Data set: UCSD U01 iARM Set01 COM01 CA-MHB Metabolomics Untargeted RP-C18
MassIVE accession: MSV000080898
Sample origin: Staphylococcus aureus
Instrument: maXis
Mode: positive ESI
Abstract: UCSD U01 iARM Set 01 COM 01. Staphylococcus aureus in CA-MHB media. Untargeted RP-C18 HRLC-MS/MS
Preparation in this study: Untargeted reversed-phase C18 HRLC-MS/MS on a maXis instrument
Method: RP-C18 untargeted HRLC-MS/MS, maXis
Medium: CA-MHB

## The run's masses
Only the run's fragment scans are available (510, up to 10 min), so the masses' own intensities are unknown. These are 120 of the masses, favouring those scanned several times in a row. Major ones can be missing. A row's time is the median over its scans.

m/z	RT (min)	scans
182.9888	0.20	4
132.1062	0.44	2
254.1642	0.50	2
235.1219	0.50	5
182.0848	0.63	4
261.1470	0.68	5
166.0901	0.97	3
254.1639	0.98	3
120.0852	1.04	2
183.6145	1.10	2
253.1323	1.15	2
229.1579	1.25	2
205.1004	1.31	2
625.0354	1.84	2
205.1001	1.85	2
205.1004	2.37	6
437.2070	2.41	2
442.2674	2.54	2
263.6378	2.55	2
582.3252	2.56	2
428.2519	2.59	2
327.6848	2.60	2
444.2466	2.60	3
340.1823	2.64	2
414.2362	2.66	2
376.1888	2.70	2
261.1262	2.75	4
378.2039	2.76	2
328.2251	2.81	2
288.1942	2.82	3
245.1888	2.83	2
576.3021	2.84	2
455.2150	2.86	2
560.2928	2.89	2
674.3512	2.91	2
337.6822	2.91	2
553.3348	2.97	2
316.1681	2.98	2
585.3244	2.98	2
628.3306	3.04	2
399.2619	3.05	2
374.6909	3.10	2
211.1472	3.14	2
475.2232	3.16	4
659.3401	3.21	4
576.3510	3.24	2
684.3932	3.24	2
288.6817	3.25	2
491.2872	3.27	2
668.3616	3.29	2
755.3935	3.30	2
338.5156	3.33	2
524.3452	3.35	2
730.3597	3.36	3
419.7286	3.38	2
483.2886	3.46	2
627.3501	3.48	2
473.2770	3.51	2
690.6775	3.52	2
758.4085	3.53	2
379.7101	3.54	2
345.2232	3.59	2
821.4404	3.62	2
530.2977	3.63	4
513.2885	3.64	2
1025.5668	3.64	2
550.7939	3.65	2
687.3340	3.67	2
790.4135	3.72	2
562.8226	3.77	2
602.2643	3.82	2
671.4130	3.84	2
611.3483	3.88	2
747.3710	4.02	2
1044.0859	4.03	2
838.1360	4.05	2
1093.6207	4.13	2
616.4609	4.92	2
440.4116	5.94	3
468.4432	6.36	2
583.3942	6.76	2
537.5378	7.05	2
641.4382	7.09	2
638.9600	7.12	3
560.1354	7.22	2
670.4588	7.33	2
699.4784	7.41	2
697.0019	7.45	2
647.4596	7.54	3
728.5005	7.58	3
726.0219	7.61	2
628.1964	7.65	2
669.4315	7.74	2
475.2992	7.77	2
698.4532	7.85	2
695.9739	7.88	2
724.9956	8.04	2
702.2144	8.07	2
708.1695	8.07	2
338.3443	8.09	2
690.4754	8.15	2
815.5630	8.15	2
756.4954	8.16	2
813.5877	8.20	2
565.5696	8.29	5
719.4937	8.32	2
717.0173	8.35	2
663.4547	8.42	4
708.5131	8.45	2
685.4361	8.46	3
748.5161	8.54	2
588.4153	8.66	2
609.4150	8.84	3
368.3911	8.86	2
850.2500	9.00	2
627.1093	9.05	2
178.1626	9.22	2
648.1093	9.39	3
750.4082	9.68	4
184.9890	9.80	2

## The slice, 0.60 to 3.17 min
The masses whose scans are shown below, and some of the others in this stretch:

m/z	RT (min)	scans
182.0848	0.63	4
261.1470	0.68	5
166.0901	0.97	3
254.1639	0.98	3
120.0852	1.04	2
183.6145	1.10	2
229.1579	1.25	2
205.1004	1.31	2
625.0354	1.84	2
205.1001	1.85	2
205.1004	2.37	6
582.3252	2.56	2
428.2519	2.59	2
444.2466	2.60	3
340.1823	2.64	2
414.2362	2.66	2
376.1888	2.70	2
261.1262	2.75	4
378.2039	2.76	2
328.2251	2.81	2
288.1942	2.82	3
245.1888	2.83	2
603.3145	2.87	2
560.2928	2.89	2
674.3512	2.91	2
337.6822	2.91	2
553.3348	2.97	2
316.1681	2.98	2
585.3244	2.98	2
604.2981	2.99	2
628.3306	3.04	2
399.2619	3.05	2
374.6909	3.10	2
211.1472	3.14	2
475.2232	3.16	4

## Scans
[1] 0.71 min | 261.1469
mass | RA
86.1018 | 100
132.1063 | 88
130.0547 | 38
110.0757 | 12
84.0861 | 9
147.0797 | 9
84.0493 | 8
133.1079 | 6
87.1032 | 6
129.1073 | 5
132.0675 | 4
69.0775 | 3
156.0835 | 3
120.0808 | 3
Ion formula probably C11H21N2O5+. This scan alone may not settle the call. Some main peaks are unassigned, so the spectrum may be mixed.

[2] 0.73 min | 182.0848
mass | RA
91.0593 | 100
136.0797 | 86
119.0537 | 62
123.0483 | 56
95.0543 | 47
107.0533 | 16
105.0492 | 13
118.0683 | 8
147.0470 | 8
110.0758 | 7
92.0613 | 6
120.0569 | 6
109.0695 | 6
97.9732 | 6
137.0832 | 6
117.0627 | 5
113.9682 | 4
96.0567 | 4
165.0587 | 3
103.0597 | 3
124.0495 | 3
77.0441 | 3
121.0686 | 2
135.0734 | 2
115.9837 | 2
Mass differences fit CH2O2 to 136.0797, C2H5NO2 to 107.0533. Formula: undetermined. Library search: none.

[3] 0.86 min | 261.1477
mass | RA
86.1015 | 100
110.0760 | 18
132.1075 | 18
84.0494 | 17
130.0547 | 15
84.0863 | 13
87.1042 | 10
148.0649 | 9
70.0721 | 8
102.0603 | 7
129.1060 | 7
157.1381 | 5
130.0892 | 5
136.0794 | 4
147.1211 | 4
Ion formula probably C11H21N2O5+. This scan alone may not settle the call. Some main peaks are unassigned, so the spectrum may be mixed.

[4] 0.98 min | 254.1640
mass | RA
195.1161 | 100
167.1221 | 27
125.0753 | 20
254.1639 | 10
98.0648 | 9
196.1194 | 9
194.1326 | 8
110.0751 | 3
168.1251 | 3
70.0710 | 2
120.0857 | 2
The ion is C11H20N5O2+. This scan alone may not settle the call. Some main peaks are unassigned, so the spectrum may be mixed.

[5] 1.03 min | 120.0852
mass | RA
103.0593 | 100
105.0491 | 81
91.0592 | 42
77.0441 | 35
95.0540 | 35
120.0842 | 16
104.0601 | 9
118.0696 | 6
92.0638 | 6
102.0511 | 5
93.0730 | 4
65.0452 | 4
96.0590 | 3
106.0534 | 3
Ion formula probably C5H14NS+. This spectrum alone may not be enough to confirm it. Some main peaks are unassigned, so the spectrum may be mixed.

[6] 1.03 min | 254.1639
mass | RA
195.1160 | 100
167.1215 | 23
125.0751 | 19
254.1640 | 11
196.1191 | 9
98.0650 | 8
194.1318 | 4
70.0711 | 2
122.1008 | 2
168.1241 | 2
Ion formula probably C11H20N5O2+. This scan alone may not settle the call. Some main peaks are unassigned, so the spectrum may be mixed.

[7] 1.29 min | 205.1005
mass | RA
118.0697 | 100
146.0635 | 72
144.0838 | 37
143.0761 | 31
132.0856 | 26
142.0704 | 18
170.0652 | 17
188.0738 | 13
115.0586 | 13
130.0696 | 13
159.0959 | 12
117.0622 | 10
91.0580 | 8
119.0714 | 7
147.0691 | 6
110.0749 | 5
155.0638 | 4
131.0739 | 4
Ion C11H13N2O2+, likely [M+H]+ of C11H12N2O2; structure open. Some main peaks are unassigned, so the spectrum may be mixed.

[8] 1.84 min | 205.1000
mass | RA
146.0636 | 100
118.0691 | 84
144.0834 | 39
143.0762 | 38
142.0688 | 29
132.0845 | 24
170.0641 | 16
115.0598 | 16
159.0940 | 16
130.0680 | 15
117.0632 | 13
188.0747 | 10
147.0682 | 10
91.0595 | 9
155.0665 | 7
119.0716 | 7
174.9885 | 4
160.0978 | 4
Ion C11H13N2O2+, likely [M+H]+ of C11H12N2O2; structure open. Some main peaks are unassigned, so the spectrum may be mixed.

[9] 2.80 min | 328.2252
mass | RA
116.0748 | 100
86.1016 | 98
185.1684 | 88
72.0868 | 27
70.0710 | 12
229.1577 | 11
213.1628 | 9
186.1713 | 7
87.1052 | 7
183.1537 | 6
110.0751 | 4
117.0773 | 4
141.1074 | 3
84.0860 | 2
Ion formula probably C16H30N3O4+. Some main peaks are unassigned, so the spectrum may be mixed.

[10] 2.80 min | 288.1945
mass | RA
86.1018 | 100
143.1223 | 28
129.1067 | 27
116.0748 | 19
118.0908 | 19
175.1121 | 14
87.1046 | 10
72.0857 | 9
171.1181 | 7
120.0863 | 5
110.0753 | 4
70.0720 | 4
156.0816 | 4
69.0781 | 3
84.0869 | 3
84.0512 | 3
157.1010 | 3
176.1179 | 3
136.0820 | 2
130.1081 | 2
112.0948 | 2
Ion formula probably C13H26N3O4+. This scan alone may not settle the call. Some main peaks are unassigned, so the spectrum may be mixed.

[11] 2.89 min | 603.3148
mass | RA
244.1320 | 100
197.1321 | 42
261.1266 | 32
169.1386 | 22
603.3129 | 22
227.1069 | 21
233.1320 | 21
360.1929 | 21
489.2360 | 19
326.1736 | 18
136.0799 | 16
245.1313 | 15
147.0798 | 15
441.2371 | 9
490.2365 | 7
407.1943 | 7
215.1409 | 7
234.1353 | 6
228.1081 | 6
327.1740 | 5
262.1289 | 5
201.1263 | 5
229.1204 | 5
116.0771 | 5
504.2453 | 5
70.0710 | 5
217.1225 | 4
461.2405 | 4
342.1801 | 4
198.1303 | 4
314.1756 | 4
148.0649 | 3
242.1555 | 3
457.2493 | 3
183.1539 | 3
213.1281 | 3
[M+H]+ of C29H42N6O8; probably CC(C)C(N)C(=O)N1CCCC1C(=O)NC(Cc1ccc(O)cc1)C(=O)N1CCCC1C(=O)NC(CCC(N)=O)C(=O)O or a near isomer. Estimated probability 0.73. Class: Polypeptides. This scan alone may not settle the call.
Peaks:
- m/z 603.3129 C29H43N6O8+ (precursor)
- m/z 504.2453 C24H34N5O7+ loss of C5H9NO
- m/z 489.2360 C24H33N4O7+
- m/z 360.1929 C19H26N3O4+
- m/z 261.1266 C19H17O+
- m/z 245.1313 C19H17+
- m/z 233.1320 C18H17+
- m/z 229.1204 C11H13N6+
- m/z 227.1069 C15H15O2+
- m/z 217.1225 C14H17O2+
- m/z 215.1409 C10H19N2O3+
- m/z 197.1321 C15H17+
- m/z 147.0798 C10H11O+

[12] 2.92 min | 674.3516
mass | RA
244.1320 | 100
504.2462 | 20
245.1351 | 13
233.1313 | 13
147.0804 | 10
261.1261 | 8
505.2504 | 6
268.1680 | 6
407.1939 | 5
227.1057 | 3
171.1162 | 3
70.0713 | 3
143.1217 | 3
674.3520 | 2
[M+H]+ of C32H47N7O9; a weak lead is CC(N)C(=O)NC(C(=O)N1CCCC1C(=O)NC(Cc1ccc(O)cc1)C(=O)N1CCCC1C(=O)NC(CCC(N)=O)C(=O)O)C(C)C or something close to it. Estimated probability 0.51.
Peaks:
- m/z 674.3520 C32H48N7O9+ (precursor)
- m/z 233.1313 C18H17+
- m/z 147.0804 C10H11O+

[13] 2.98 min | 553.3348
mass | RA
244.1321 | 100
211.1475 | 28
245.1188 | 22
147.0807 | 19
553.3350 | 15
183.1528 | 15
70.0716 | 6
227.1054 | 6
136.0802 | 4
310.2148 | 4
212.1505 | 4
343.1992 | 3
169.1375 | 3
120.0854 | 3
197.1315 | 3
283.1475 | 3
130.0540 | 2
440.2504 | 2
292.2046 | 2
[M+H]+ of C26H44N6O7; a weak lead is CC(C)CC(N)C(=O)N1CCCC1C(=O)NC(C(=O)N1CCCC1C(=O)NC(CCC(N)=O)C(=O)O)C(C)C or something close to it. Estimated probability 0.53.
Peaks:
- m/z 553.3350 C26H45N6O7+ (precursor)
- m/z 211.1475 C16H19+
- m/z 147.0807 C10H11O+

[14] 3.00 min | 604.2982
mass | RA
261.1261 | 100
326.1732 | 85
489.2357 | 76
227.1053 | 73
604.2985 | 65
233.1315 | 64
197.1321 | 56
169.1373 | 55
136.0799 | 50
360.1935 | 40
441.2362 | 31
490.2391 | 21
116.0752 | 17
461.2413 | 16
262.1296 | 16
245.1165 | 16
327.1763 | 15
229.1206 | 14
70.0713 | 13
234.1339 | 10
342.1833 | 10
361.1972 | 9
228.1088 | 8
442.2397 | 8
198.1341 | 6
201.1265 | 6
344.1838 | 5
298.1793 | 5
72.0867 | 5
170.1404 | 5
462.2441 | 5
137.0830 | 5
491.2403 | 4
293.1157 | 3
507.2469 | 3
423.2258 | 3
[M+H]+ of C29H41N5O9; probably beta-casochemotide-1, CC(C)C(NC(=O)C1CCCN1C(=O)C(N)Cc1ccc(O)cc1)C(=O)NC(CCC(=O)O)C(=O)N1CCCC1C(=O)O or a near isomer. Estimated probability 0.74. Class: Polypeptides.
Peaks:
- m/z 604.2985 C29H42N5O9+ (precursor)
- m/z 489.2357 C24H33N4O7+
- m/z 342.1833 C19H24N3O3+
- m/z 298.1793 C19H24NO2+
- m/z 245.1165 C15H17O3+
- m/z 233.1315 C18H17+
- m/z 201.1265 C14H17O+
- m/z 197.1321 C15H17+

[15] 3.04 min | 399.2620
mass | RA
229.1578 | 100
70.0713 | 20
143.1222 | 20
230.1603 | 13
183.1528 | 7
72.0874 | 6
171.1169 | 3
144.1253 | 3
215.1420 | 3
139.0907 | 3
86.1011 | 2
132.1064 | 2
Ion C19H35N4O5+, likely [M+H]+ of C19H34N4O5; structure open. This scan alone may not settle the call. Estimated probability 0.80.
Possible structures for C19H34N4O5 [M+H]+ (probability):
- CCC(C)C(NC(=O)C1CCCN1C(=O)C(NC(=O)C(C)N)C(C)C)C(=O)O (19%)
- none of these (81%)
Peaks:
- m/z 229.1578 C16H21O+

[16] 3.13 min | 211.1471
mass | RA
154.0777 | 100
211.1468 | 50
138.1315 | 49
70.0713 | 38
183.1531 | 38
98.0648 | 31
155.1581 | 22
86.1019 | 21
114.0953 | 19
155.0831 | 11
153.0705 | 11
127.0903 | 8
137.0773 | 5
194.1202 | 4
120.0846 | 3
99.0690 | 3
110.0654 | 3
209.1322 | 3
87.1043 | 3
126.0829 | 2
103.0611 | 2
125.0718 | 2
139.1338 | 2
Ion formula probably C16H19+. Possibly formed in the source.

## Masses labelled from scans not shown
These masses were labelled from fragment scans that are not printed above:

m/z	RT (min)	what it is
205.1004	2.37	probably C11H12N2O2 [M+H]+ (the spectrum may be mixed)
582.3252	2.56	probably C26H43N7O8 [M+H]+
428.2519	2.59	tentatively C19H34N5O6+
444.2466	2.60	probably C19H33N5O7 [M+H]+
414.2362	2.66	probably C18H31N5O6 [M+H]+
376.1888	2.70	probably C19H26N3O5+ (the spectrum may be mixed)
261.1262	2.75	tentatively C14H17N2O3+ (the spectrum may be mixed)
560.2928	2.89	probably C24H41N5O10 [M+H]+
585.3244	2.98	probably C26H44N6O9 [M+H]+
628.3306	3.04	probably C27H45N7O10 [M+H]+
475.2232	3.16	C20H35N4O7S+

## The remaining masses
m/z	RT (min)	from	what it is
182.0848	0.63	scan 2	no label
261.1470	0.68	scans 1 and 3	tentatively C11H21N2O5+ (the spectrum may be mixed)
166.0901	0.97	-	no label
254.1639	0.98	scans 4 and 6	probably C11H20N5O2+ (the spectrum may be mixed)
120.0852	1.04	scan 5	tentatively C5H14NS+ (the spectrum may be mixed)
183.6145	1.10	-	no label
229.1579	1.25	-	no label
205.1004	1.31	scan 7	probably C11H12N2O2 [M+H]+ (the spectrum may be mixed)
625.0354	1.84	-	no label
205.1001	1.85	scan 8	probably C11H12N2O2 [M+H]+ (the spectrum may be mixed)
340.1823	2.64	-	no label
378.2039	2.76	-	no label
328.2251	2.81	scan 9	tentatively C16H30N3O4+ (the spectrum may be mixed)
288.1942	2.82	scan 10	tentatively C13H26N3O4+ (the spectrum may be mixed)
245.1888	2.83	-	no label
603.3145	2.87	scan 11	likely CC(C)C(N)C(=O)N1CCCC1C(=O)NC(Cc1ccc(O)cc1)C(=O)N1CCCC1C(=O)NC(CCC(N)=O)C(=O)O or an isomer, C29H42N6O8 [M+H]+
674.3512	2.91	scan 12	tentatively CC(N)C(=O)NC(C(=O)N1CCCC1C(=O)NC(Cc1ccc(O)cc1)C(=O)N1CCCC1C(=O)NC(CCC(N)=O)C(=O)O)C(C)C or an isomer, C32H47N7O9 [M+H]+
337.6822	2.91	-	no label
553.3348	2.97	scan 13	tentatively CC(C)CC(N)C(=O)N1CCCC1C(=O)NC(C(=O)N1CCCC1C(=O)NC(CCC(N)=O)C(=O)O)C(C)C or an isomer, C26H44N6O7 [M+H]+
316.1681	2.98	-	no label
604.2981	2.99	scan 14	likely beta-casochemotide-1 or an isomer, C29H41N5O9 [M+H]+
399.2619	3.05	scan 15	probably C19H34N4O5 [M+H]+
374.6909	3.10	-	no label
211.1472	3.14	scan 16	tentatively C16H19+